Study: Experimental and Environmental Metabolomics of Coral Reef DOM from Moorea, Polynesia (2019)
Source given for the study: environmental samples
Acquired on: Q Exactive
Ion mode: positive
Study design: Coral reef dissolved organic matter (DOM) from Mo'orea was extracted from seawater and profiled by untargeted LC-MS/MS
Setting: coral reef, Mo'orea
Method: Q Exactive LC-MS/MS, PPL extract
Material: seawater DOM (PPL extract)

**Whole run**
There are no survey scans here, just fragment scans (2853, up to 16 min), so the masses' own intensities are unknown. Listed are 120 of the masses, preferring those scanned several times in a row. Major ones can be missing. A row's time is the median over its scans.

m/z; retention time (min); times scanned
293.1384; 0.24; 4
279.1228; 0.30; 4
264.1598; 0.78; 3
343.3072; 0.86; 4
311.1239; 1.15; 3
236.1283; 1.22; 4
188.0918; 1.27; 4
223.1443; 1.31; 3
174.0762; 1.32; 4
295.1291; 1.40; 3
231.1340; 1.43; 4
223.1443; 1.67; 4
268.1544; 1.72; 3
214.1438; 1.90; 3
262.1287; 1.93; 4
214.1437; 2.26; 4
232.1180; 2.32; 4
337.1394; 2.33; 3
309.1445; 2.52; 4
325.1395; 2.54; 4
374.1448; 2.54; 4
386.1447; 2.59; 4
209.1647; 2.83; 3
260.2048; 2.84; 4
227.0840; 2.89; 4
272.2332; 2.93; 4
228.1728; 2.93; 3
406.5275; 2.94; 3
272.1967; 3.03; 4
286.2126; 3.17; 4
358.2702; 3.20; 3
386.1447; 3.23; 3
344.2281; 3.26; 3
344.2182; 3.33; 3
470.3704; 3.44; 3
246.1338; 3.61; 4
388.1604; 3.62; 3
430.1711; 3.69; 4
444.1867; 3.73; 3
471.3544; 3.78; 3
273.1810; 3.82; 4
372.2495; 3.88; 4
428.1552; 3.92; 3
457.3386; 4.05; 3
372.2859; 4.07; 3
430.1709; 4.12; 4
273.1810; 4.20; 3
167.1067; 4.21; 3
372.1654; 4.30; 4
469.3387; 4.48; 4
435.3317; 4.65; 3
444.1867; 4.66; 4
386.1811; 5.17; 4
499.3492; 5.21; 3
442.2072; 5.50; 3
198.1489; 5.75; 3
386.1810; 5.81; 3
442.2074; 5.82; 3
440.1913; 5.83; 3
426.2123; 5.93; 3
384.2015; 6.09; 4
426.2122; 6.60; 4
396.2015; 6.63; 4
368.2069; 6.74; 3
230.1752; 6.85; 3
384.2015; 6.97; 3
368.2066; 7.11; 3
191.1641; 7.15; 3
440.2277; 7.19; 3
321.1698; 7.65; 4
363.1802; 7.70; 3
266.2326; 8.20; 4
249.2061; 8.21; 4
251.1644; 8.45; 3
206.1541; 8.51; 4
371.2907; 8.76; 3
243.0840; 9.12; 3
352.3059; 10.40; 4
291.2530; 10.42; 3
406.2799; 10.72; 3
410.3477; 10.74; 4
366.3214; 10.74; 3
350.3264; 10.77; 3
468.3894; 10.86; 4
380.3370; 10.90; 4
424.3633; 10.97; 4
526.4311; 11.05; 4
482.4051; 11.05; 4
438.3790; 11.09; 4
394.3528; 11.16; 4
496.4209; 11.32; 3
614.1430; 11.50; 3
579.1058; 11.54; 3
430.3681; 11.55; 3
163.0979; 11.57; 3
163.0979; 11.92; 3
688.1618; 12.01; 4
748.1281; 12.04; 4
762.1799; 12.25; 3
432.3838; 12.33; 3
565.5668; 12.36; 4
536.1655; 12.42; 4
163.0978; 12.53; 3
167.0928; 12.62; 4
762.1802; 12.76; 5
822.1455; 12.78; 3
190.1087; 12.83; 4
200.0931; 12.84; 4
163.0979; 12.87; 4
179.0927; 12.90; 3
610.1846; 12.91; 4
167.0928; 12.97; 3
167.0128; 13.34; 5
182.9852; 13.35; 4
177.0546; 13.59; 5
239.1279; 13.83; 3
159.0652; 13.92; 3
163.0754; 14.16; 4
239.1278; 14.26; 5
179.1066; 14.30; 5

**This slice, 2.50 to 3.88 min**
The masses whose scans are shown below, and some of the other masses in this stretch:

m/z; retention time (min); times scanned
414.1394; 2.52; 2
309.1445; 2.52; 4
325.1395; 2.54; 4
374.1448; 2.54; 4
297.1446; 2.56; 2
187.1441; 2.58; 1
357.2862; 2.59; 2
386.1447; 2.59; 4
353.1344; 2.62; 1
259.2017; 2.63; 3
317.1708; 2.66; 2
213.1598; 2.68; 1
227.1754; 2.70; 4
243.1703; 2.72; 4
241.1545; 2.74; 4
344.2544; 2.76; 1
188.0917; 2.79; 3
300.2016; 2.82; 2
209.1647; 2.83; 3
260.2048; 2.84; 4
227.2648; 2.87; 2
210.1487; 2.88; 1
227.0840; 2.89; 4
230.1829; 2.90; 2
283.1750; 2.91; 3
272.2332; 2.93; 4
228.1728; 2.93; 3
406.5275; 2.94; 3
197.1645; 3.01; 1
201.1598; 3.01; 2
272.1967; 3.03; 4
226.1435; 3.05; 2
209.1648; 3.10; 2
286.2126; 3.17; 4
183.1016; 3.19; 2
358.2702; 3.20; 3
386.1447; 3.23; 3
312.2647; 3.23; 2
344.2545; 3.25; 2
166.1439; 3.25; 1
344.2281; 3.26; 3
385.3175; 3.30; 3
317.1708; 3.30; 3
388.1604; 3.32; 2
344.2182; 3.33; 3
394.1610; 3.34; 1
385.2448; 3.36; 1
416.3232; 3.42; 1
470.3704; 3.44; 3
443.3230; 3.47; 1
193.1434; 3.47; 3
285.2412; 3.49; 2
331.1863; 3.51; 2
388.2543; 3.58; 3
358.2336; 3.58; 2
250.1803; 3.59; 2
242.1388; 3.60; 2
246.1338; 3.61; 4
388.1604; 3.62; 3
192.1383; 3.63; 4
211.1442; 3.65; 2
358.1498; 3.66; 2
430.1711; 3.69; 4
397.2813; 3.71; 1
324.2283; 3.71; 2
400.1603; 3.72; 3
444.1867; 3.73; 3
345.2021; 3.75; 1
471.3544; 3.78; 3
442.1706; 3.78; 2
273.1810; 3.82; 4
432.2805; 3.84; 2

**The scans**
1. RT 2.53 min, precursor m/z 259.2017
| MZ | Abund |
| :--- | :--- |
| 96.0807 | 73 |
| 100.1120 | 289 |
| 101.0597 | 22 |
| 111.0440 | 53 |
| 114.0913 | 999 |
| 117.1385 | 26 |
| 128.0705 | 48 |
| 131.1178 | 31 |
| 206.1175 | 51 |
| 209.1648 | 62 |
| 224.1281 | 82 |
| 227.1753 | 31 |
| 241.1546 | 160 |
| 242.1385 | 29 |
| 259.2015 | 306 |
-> Likely formula C13H26N2O3 ([M+H]+, ion C13H27N2O3+). Likely class: Fatty Acyls.
Assigned peaks: 96.0807 = C6H10N+ | 100.1120 = C6H14N+ | 111.0440 = C6H7O2+ | 114.0913 = C6H12NO+ | 128.0705 = C6H10NO2+ | 209.1648 = C12H21N2O+ | 259.2015 = precursor

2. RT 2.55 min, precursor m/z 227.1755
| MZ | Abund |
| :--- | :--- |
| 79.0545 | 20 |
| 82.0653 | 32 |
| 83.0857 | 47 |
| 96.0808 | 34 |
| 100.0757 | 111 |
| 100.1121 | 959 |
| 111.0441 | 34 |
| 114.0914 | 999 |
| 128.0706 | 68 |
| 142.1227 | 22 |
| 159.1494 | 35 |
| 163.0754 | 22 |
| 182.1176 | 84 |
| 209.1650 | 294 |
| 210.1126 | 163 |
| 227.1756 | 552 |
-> Composition C12H23N2O2+; not identified further.
Assigned peaks: 83.0857 = C6H11+ | 100.0757 = C5H10NO+ | 100.1121 = C6H14N+ | 114.0914 = C6H12NO+ | 128.0706 = C6H10NO2+ (C6H13N lost) | 182.1176 = C10H16NO2+ (C2H7N lost) | 209.1650 = C12H21N2O+ (H2O lost) | 227.1756 = precursor

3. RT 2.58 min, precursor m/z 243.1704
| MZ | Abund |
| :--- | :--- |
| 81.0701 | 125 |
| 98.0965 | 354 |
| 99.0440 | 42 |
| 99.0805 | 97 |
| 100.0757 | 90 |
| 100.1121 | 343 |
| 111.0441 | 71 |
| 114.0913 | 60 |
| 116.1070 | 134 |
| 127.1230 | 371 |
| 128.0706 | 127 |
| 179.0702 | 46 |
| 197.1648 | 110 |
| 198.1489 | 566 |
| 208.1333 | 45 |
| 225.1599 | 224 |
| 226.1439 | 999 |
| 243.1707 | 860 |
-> Likely formula C12H22N2O3 ([M+H]+, ion C12H23N2O3+).
Assigned peaks: 81.0701 = C6H9+ | 98.0965 = C6H12N+ | 99.0440 = C5H7O2+ | 99.0805 = C6H11O+ | 100.0757 = C5H10NO+ | 100.1121 = C6H14N+ | 111.0441 = C6H7O2+ | 114.0913 = C6H12NO+ | 116.1070 = C6H14NO+ | 127.1230 = C7H15N2+ | 128.0706 = C6H10NO2+ | 197.1648 = C11H21N2O+ (CH2O2 lost) | 198.1489 = C11H20NO2+ (CH3NO lost) | 208.1333 = C12H18NO2+ (H2O + NH3 lost) | 225.1599 = C12H21N2O2+ (H2O lost) | 226.1439 = C12H20NO3+ (NH3 lost) | 243.1707 = precursor

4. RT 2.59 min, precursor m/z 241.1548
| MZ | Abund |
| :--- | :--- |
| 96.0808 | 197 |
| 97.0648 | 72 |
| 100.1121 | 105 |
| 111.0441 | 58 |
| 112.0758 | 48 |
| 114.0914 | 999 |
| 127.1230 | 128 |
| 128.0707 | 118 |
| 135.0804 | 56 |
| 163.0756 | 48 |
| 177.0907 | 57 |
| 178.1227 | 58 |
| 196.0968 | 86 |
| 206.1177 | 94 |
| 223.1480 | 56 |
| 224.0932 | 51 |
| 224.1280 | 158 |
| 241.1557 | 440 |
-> Composition C12H21N2O3+; not identified further.
Assigned peaks: 96.0808 = C6H10N+ | 97.0648 = C6H9O+ | 100.1121 = C6H14N+ | 111.0441 = C6H7O2+ | 112.0758 = C6H10NO+ | 114.0914 = C6H12NO+ | 127.1230 = C7H15N2+ | 128.0707 = C6H10NO2+ | 135.0804 = C9H11O+ | 163.0756 = C10H11O2+ | 177.0907 = C11H13O2+ | 178.1227 = C11H16NO+ (CH5NO2 lost) | 196.0968 = C10H14NO3+ (C2H7N lost) | 206.1177 = C12H16NO2+ (H2O + NH3 lost) | 224.1280 = C12H18NO3+ (NH3 lost) | 241.1557 = precursor

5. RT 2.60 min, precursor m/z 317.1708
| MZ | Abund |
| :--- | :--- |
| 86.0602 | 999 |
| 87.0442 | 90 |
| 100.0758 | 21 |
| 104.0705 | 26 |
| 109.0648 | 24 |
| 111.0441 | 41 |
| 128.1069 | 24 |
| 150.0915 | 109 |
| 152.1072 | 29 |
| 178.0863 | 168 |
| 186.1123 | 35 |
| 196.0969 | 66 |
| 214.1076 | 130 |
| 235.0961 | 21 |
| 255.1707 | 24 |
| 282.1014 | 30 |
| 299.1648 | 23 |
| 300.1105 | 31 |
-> Likely formula C14H24N2O6 ([M+H]+, ion C14H25N2O6+). Likely class: Carboxylic acids and derivatives.
Assigned peaks: 86.0602 = C4H8NO+ | 87.0442 = C4H7O2+ | 111.0441 = C6H7O2+ | 150.0915 = C9H12NO+ | 196.0969 = C10H14NO3+ | 214.1076 = C10H16NO4+
Candidates for C14H24N2O6 [M+H]+, with the chance of each: 4-{5-[(3-carboxypropyl)carbamoyl]pentanamido}butanoic acid, O=C(O)CCCNC(=O)CCCCC(=O)NCCCC(=O)O (52%) | other (48%)

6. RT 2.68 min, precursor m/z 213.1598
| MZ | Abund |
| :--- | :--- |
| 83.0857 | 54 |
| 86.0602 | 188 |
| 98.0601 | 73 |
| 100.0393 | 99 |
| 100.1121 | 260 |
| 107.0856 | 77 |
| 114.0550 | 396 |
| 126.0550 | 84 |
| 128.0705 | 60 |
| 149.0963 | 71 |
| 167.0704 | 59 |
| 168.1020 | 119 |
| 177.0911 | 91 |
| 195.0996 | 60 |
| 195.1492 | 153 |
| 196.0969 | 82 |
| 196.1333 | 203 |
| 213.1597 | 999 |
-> Composition C11H21N2O2+; not identified further.
Assigned peaks: 83.0857 = C6H11+ | 86.0602 = C4H8NO+ | 98.0601 = C5H8NO+ | 100.0393 = C4H6NO2+ | 100.1121 = C6H14N+ | 107.0856 = C8H11+ | 114.0550 = C5H8NO2+ (C6H13N lost) | 126.0550 = C6H8NO2+ (C5H13N lost) | 128.0705 = C6H10NO2+ (C5H11N lost) | 149.0963 = C10H13O+ | 168.1020 = C9H14NO2+ (C2H7N lost) | 195.1492 = C11H19N2O+ (H2O lost) | 196.1333 = C11H18NO2+ (NH3 lost) | 213.1597 = precursor

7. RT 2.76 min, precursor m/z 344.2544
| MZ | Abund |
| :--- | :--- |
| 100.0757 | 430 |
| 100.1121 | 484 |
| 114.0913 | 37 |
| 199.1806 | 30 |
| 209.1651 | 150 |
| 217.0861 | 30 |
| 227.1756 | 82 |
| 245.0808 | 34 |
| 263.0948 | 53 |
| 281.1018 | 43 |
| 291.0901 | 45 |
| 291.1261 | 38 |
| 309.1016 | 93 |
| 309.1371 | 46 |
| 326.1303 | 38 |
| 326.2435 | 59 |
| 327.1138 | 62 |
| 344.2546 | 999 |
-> Likely formula C17H33N3O4 ([M+H]+, ion C17H34N3O4+).
Assigned peaks: 100.0757 = C5H10NO+ | 100.1121 = C6H14N+ | 114.0913 = C6H12NO+ | 199.1806 = C11H23N2O+ | 209.1651 = C12H21N2O+ | 227.1756 = C12H23N2O2+ | 326.2435 = C17H32N3O3+ (H2O lost) | 344.2546 = precursor

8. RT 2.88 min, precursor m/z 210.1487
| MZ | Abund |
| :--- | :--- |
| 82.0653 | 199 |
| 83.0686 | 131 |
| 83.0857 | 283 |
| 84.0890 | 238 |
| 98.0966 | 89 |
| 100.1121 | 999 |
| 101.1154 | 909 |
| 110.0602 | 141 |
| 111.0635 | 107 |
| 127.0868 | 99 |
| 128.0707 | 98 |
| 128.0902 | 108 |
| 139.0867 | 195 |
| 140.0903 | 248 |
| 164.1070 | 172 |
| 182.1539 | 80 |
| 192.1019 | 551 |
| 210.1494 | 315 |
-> Ion formula probably C12H20NO2+.

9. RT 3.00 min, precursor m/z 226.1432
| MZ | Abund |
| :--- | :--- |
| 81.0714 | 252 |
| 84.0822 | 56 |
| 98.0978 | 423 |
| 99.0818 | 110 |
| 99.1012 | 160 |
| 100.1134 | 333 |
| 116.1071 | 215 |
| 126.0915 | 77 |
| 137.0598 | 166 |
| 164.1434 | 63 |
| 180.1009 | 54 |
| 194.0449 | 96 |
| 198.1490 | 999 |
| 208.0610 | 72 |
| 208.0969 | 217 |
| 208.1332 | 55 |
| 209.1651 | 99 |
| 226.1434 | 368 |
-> Composition C12H20NO3+; not identified further. This scan alone may not settle the call.

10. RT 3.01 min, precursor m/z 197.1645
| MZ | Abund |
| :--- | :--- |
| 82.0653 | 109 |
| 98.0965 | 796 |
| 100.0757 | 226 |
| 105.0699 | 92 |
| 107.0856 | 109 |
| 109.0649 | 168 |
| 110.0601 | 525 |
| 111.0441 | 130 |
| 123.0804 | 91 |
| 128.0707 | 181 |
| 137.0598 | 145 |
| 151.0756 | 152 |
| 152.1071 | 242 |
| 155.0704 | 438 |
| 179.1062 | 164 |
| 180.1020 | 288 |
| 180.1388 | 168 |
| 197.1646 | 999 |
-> Composition C11H21N2O+; not identified further.
Assigned peaks: 82.0653 = C5H8N+ | 98.0965 = C6H12N+ (C5H9NO lost) | 100.0757 = C5H10NO+ (C6H11N lost) | 105.0699 = C8H9+ | 107.0856 = C8H11+ (C3H10N2O lost) | 109.0649 = C7H9O+ (C4H12N2 lost) | 110.0601 = C6H8NO+ (C5H13N lost) | 123.0804 = C8H11O+ (C3H10N2 lost) | 152.1071 = C9H14NO+ (C2H7N lost) | 180.1388 = C11H18NO+ (NH3 lost) | 197.1646 = precursor

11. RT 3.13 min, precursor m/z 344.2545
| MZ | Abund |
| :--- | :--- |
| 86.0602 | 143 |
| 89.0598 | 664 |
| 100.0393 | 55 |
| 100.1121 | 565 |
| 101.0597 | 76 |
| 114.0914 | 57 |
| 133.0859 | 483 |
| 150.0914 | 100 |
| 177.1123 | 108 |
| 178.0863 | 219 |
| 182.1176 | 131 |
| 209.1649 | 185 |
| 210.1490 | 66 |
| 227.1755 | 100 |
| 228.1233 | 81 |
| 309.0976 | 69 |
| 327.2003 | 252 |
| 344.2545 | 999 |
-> Likely formula C17H33N3O4 ([M+H]+, ion C17H34N3O4+).
Assigned peaks: 86.0602 = C4H8NO+ | 100.0393 = C4H6NO2+ | 100.1121 = C6H14N+ | 101.0597 = C5H9O2+ | 114.0914 = C6H12NO+ | 150.0914 = C9H12NO+ | 178.0863 = C10H12NO2+ | 182.1176 = C10H16NO2+ | 209.1649 = C12H21N2O+ | 210.1490 = C12H20NO2+ | 227.1755 = C12H23N2O2+ | 228.1233 = C11H18NO4+ | 344.2545 = precursor

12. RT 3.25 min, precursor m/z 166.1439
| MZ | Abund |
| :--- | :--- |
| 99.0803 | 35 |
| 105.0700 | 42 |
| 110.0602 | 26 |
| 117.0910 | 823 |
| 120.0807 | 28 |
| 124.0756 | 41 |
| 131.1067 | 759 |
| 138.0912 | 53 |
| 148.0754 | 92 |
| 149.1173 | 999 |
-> Likely formula C7H16O3 ([M+NH4]+, ion C7H20NO3+).
Assigned peaks: 117.0910 = C6H13O2+ | 131.1067 = C7H15O2+ (H2O + NH3 lost) | 149.1173 = C7H17O3+ (NH3 lost)

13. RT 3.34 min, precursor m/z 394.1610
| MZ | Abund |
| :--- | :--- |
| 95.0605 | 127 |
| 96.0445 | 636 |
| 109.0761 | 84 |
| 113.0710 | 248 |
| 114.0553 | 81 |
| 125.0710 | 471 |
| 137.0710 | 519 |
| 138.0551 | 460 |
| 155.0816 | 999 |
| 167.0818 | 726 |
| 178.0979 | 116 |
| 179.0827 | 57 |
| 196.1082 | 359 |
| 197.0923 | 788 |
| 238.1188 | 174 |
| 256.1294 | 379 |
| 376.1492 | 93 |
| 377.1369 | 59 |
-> Ion formula probably C18H24N3O7+.
Assigned peaks: 95.0605 = C5H7N2+ | 96.0445 = C5H6NO+ | 109.0761 = C6H9N2+ | 113.0710 = C5H9N2O+ | 114.0553 = C5H8NO2+ | 125.0710 = C6H9N2O+ | 137.0710 = C7H9N2O+ | 138.0551 = C7H8NO2+ | 155.0816 = C7H11N2O2+ | 167.0818 = C8H11N2O2+ | 178.0979 = C9H12N3O+ | 196.1082 = C9H14N3O2+ | 197.0923 = C9H13N2O3+ | 238.1188 = C11H16N3O3+ | 256.1294 = C11H18N3O4+

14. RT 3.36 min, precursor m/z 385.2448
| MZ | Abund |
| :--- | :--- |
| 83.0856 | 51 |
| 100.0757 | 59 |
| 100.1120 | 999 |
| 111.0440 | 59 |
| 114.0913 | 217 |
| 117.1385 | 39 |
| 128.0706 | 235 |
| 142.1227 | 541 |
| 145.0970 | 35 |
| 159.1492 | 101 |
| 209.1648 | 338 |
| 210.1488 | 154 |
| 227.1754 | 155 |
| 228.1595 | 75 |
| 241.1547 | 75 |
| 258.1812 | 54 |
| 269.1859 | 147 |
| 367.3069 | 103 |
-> Likely formula C18H32N4O5 ([M+H]+, ion C18H33N4O5+).
Assigned peaks: 83.0856 = C6H11+ | 100.0757 = C5H10NO+ | 100.1120 = C6H14N+ | 111.0440 = C6H7O2+ | 114.0913 = C6H12NO+ | 128.0706 = C6H10NO2+ | 142.1227 = C8H16NO+ | 159.1492 = C8H19N2O+ | 209.1648 = C12H21N2O+ | 210.1488 = C12H20NO2+ | 227.1754 = C12H23N2O2+ | 228.1595 = C12H22NO3+ | 241.1547 = C12H21N2O3+ | 258.1812 = C12H24N3O3+ | 269.1859 = C14H25N2O3+

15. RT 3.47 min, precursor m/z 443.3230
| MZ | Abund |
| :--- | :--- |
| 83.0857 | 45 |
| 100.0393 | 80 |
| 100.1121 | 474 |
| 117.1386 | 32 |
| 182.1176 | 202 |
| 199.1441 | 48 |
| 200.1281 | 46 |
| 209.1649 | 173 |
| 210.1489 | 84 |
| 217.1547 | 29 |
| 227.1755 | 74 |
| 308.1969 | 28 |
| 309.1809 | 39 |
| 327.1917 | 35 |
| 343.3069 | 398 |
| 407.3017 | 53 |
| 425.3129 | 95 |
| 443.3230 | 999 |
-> Likely formula C22H42N4O5 ([M+H]+, ion C22H43N4O5+). Likely class: Fatty Acyls.
Assigned peaks: 83.0857 = C6H11+ | 100.0393 = C4H6NO2+ | 100.1121 = C6H14N+ | 117.1386 = C6H17N2+ | 182.1176 = C10H16NO2+ | 199.1441 = C10H19N2O2+ | 200.1281 = C10H18NO3+ | 209.1649 = C12H21N2O+ | 210.1489 = C12H20NO2+ | 217.1547 = C10H21N2O3+ | 227.1755 = C12H23N2O2+ | 327.1917 = C16H27N2O5+ | 343.3069 = C18H39N4O2+ | 407.3017 = C22H39N4O3+ (2 H2O lost) | 425.3129 = C22H41N4O4+ (H2O lost) | 443.3230 = precursor
Candidates for C22H42N4O5 [M+H]+, with the chance of each: NCCCCCCNC(=O)CCCCC(=O)NCCCCCCNC(=O)CCC(=O)O (in silico) (15%) | other (85%)

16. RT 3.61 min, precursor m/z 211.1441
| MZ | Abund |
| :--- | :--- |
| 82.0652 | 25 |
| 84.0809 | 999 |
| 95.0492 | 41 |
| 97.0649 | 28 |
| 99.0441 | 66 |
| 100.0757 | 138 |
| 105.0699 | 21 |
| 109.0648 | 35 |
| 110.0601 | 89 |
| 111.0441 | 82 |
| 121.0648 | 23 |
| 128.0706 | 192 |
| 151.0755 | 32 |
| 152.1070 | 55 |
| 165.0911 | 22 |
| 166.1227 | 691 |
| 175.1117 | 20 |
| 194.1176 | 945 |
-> Composition C11H19N2O2+; not identified further.
Assigned peaks: 84.0809 = C5H10N+ | 95.0492 = C6H7O+ | 99.0441 = C5H7O2+ | 100.0757 = C5H10NO+ | 110.0601 = C6H8NO+ | 111.0441 = C6H7O2+ | 128.0706 = C6H10NO2+ (C5H9N lost) | 152.1070 = C9H14NO+ (C2H5NO lost) | 166.1227 = C10H16NO+ (CH3NO lost) | 194.1176 = C11H16NO2+ (NH3 lost)

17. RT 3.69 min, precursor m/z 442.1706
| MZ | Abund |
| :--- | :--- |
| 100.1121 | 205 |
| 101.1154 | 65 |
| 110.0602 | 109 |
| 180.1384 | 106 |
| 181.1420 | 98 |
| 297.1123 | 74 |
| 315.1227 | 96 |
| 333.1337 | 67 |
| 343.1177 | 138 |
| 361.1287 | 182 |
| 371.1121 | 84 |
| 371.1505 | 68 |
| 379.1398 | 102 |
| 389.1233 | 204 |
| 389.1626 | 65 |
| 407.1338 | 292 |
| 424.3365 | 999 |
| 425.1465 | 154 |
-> Ion formula probably C20H28NO10+.
Assigned peaks: 180.1384 = C11H18NO+ | 297.1123 = C18H17O4+ | 315.1227 = C18H19O5+ | 333.1337 = C18H21O6+ | 343.1177 = C19H19O6+ | 361.1287 = C19H21O7+ | 371.1121 = C20H19O7+ | 379.1398 = C19H23O8+ (CH5NO2 lost) | 389.1233 = C20H21O8+ (2 H2O + NH3 lost) | 407.1338 = C20H23O9+ (H2O + NH3 lost)

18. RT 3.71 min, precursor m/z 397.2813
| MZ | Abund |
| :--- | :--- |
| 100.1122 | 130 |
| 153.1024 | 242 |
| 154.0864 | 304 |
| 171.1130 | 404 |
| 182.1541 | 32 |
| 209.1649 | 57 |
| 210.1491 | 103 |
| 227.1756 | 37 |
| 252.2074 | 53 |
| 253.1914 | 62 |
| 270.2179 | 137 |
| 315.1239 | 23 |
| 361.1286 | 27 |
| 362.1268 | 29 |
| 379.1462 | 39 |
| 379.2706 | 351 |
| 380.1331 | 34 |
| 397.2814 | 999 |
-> Likely formula C20H36N4O4 ([M+H]+, ion C20H37N4O4+).
Assigned peaks: 100.1122 = C6H14N+ | 153.1024 = C8H13N2O+ | 154.0864 = C8H12NO2+ | 171.1130 = C8H15N2O2+ | 182.1541 = C11H20NO+ | 209.1649 = C12H21N2O+ | 210.1491 = C12H20NO2+ | 227.1756 = C12H23N2O2+ | 252.2074 = C14H26N3O+ | 253.1914 = C14H25N2O2+ | 270.2179 = C14H28N3O2+ | 379.2706 = C20H35N4O3+ (H2O lost) | 397.2814 = precursor

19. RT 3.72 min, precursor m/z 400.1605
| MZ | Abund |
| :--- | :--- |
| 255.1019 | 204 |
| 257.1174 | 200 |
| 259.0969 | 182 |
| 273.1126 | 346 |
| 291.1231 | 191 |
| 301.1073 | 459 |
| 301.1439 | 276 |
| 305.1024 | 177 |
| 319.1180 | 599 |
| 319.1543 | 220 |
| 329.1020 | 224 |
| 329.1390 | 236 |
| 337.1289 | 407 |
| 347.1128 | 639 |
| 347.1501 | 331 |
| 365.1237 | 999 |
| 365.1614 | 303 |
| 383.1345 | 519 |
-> Composition C18H26NO9+; not identified further.
Assigned peaks: 255.1019 = C16H15O3+ | 257.1174 = C16H17O3+ | 259.0969 = C15H15O4+ | 273.1126 = C16H17O4+ | 291.1231 = C16H19O5+ | 301.1073 = C17H17O5+ | 305.1024 = C16H17O6+ | 319.1180 = C17H19O6+ | 329.1020 = C18H17O6+ | 337.1289 = C17H21O7+ (CH5NO2 lost) | 347.1128 = C18H19O7+ (2 H2O + NH3 lost) | 365.1237 = C18H21O8+ (H2O + NH3 lost) | 383.1345 = C18H23O9+ (NH3 lost)

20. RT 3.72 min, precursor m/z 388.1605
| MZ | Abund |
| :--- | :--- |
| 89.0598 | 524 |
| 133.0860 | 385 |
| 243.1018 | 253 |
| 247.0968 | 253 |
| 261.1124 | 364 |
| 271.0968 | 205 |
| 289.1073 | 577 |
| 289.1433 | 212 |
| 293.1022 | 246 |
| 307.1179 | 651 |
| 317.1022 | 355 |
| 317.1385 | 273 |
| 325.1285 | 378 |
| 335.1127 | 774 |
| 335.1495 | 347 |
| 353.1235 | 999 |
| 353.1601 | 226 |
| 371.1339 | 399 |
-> Composition C17H26NO9+; not identified further. Likely class: Prenol lipids.
Assigned peaks: 89.0598 = C4H9O2+ | 133.0860 = C6H13O3+ | 243.1018 = C15H15O3+ | 247.0968 = C14H15O4+ | 261.1124 = C15H17O4+ | 271.0968 = C16H15O4+ | 289.1073 = C16H17O5+ | 293.1022 = C15H17O6+ | 307.1179 = C16H19O6+ | 317.1022 = C17H17O6+ | 325.1285 = C16H21O7+ (CH5NO2 lost) | 335.1127 = C17H19O7+ (2 H2O + NH3 lost) | 353.1235 = C17H21O8+ (H2O + NH3 lost) | 371.1339 = C17H23O9+ (NH3 lost)

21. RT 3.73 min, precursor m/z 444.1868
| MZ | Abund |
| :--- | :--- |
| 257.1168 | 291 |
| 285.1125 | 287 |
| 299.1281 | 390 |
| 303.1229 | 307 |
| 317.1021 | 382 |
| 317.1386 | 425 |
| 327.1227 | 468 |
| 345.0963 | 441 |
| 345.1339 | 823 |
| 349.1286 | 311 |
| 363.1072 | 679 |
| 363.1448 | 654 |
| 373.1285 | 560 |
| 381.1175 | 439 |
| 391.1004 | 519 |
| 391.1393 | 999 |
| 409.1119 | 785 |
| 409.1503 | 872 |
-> Likely formula C20H26O10 ([M+NH4]+, ion C20H30NO10+).
Assigned peaks: 285.1125 = C17H17O4+ | 299.1281 = C18H19O4+ | 303.1229 = C17H19O5+ | 317.1021 = C17H17O6+ | 317.1386 = C18H21O5+ | 327.1227 = C19H19O5+ | 345.0963 = C18H17O7+ | 345.1339 = C19H21O6+ | 349.1286 = C18H21O7+ | 363.1072 = C18H19O8+ | 363.1448 = C19H23O7+ | 373.1285 = C20H21O7+ | 381.1175 = C18H21O9+ | 391.1393 = C20H23O8+ (2 H2O + NH3 lost) | 409.1503 = C20H25O9+ (H2O + NH3 lost)

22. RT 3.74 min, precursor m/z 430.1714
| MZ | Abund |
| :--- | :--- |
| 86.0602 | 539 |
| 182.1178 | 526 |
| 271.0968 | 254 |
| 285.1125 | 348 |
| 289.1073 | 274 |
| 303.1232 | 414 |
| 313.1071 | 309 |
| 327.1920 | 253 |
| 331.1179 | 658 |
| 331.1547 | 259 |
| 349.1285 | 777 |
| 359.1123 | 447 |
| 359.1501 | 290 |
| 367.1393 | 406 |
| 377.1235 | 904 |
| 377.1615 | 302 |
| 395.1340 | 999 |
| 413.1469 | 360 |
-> Composition C19H28NO10+; not identified further.
Assigned peaks: 182.1178 = C10H16NO2+ | 271.0968 = C16H15O4+ | 285.1125 = C17H17O4+ | 289.1073 = C16H17O5+ | 303.1232 = C17H19O5+ | 313.1071 = C18H17O5+ | 331.1179 = C18H19O6+ | 349.1285 = C18H21O7+ | 359.1123 = C19H19O7+ | 367.1393 = C18H23O8+ (CH5NO2 lost) | 377.1235 = C19H21O8+ (2 H2O + NH3 lost) | 395.1340 = C19H23O9+ (H2O + NH3 lost)

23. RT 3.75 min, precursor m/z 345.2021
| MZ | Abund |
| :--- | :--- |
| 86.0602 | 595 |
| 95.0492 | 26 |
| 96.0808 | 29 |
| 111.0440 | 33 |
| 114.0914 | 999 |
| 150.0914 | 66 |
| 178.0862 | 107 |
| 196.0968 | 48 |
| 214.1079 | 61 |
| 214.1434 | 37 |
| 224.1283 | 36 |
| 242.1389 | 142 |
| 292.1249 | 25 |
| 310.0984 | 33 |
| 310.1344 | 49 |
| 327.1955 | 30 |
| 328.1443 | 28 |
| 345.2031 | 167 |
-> Likely formula C16H28N2O6 ([M+H]+, ion C16H29N2O6+). Likely class: Carboxylic acids and derivatives.
Assigned peaks: 86.0602 = C4H8NO+ | 114.0914 = C6H12NO+ | 150.0914 = C9H12NO+ | 178.0862 = C10H12NO2+ | 196.0968 = C10H14NO3+ | 214.1079 = C10H16NO4+ | 242.1389 = C12H20NO4+ | 345.2031 = precursor
Candidates for C16H28N2O6 [M+H]+, with the chance of each: O=C(O)CCCNC(=O)CCCCCCC(=O)NCCCC(=O)O (15%) | O=C(O)CCCCCNC(=O)CCCCC(=O)NCCCC(=O)O (in silico) (14%) | other (71%)

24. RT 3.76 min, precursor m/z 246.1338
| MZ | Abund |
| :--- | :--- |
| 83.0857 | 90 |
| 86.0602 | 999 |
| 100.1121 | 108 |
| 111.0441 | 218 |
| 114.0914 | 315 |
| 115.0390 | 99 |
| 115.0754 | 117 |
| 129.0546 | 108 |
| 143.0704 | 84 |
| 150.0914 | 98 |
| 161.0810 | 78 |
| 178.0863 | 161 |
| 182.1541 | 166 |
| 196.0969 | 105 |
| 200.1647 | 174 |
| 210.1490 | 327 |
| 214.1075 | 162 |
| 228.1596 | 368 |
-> Likely formula C11H19NO5 ([M+H]+, ion C11H20NO5+).
Assigned peaks: 83.0857 = C6H11+ | 86.0602 = C4H8NO+ | 100.1121 = C6H14N+ | 111.0441 = C6H7O2+ | 114.0914 = C6H12NO+ | 115.0390 = C5H7O3+ | 115.0754 = C6H11O2+ | 129.0546 = C6H9O3+ | 143.0704 = C7H11O3+ | 150.0914 = C9H12NO+ | 161.0810 = C7H13O4+ (C4H7NO lost) | 178.0863 = C10H12NO2+ | 196.0969 = C10H14NO3+ | 214.1075 = C10H16NO4+ (CH4O lost)

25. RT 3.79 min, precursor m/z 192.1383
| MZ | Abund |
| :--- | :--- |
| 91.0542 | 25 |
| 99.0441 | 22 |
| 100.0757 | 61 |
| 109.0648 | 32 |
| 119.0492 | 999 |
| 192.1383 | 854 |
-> Composition C12H18NO+; not identified further. Likely class: Benzene and substituted derivatives.
Assigned peaks: 100.0757 = C5H10NO+ (C7H8 lost) | 119.0492 = C8H7O+ (C4H11N lost) | 192.1383 = precursor

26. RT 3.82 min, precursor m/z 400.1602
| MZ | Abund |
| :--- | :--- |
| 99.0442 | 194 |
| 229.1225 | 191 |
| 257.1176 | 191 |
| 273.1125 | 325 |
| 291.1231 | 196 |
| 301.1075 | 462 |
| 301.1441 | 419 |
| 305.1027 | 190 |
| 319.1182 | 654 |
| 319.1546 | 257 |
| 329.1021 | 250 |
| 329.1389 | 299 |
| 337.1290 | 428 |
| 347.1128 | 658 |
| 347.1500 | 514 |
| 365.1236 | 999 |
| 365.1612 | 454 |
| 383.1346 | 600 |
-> Likely formula C18H22O9 ([M+NH4]+, ion C18H26NO9+).
Assigned peaks: 99.0442 = C5H7O2+ | 229.1225 = C15H17O2+ | 257.1176 = C16H17O3+ | 273.1125 = C16H17O4+ | 291.1231 = C16H19O5+ | 301.1075 = C17H17O5+ | 305.1027 = C16H17O6+ | 319.1182 = C17H19O6+ | 329.1021 = C18H17O6+ | 337.1290 = C17H21O7+ (CH5NO2 lost) | 347.1128 = C18H19O7+ (2 H2O + NH3 lost) | 365.1236 = C18H21O8+ (H2O + NH3 lost) | 383.1346 = C18H23O9+ (NH3 lost)

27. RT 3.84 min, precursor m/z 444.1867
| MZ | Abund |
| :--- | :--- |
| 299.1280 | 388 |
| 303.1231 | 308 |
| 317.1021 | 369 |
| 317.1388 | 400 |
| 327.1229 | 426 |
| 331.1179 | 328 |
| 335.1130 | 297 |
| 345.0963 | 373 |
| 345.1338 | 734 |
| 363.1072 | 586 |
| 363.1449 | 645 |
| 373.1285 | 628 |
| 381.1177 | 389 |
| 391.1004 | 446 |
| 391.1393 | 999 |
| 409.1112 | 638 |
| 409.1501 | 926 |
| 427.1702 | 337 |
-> Likely formula C20H26O10 ([M+NH4]+, ion C20H30NO10+).
Assigned peaks: 299.1280 = C18H19O4+ | 303.1231 = C17H19O5+ | 317.1021 = C17H17O6+ | 317.1388 = C18H21O5+ | 327.1229 = C19H19O5+ | 331.1179 = C18H19O6+ | 335.1130 = C17H19O7+ | 345.0963 = C18H17O7+ | 345.1338 = C19H21O6+ | 363.1072 = C18H19O8+ | 363.1449 = C19H23O7+ | 373.1285 = C20H21O7+ | 381.1177 = C18H21O9+ | 391.1393 = C20H23O8+ (2 H2O + NH3 lost) | 409.1501 = C20H25O9+ (H2O + NH3 lost)

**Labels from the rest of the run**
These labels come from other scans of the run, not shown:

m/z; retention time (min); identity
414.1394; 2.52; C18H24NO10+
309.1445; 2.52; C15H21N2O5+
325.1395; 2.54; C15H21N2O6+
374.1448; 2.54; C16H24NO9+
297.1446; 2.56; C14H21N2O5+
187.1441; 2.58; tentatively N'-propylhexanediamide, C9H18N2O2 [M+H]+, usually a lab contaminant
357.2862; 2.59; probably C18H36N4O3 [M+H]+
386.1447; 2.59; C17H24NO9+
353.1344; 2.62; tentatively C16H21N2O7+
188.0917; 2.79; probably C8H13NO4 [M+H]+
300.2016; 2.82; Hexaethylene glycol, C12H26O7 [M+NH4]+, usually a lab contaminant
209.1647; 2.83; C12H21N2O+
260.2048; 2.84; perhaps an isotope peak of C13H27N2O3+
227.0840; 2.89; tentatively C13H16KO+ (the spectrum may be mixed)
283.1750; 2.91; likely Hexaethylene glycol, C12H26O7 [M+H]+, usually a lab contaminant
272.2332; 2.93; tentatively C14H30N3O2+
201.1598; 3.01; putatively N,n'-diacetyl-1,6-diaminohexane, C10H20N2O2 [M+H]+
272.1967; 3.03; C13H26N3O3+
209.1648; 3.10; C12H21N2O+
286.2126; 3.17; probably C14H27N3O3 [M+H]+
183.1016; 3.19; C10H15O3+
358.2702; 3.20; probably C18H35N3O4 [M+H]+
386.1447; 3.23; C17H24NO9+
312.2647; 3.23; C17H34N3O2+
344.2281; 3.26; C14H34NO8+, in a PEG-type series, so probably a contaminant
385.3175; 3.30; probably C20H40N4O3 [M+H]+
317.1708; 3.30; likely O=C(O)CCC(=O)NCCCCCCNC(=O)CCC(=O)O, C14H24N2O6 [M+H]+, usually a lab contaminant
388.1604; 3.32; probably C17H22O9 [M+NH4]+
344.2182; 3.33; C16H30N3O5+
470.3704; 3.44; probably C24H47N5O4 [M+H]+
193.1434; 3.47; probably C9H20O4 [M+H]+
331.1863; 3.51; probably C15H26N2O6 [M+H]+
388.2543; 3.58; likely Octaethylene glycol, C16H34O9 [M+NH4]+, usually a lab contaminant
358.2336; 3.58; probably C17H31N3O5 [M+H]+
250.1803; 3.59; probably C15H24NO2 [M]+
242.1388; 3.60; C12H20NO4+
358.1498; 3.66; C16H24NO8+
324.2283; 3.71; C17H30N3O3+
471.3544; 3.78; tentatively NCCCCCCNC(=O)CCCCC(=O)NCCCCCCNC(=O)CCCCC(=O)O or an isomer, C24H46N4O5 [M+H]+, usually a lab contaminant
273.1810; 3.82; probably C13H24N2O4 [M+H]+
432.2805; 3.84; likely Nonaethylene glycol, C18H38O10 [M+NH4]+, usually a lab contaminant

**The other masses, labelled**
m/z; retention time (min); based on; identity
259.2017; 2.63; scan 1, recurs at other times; probably C13H26N2O3 [M+H]+ (perhaps background, or a peak's tail)
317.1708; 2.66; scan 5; probably C14H24N2O6 [M+H]+
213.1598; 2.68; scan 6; C11H21N2O2+
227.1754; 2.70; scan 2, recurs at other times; C12H23N2O2+ (perhaps background, or a peak's tail)
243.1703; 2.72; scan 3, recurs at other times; probably C12H22N2O3 [M+H]+ (perhaps background, or a peak's tail)
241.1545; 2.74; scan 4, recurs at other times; C12H21N2O3+ (perhaps background, or a peak's tail)
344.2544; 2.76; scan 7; probably C17H33N3O4 [M+H]+
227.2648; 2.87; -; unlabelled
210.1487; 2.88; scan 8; tentatively C12H20NO2+
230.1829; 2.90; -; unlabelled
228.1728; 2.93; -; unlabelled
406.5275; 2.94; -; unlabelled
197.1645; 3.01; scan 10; C11H21N2O+
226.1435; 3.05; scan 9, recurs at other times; probably C12H20NO3+ (perhaps background, or a peak's tail)
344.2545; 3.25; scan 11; probably C17H33N3O4 [M+H]+
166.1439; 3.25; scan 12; probably C7H16O3 [M+NH4]+
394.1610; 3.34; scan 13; tentatively C18H24N3O7+
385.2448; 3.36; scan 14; probably C18H32N4O5 [M+H]+
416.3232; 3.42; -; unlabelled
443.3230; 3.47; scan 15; probably C22H42N4O5 [M+H]+
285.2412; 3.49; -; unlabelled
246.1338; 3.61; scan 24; probably C11H19NO5 [M+H]+
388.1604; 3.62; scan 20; C17H26NO9+
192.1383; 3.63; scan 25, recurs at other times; C12H18NO+ (perhaps background, or a peak's tail)
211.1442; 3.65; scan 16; C11H19N2O2+
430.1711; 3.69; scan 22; C19H28NO10+
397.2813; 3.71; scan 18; probably C20H36N4O4 [M+H]+
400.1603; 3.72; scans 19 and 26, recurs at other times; probably C18H22O9 [M+NH4]+ (perhaps background, or a peak's tail)
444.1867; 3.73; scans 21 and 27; probably C20H26O10 [M+NH4]+
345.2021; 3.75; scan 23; probably C16H28N2O6 [M+H]+
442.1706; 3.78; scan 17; tentatively C20H28NO10+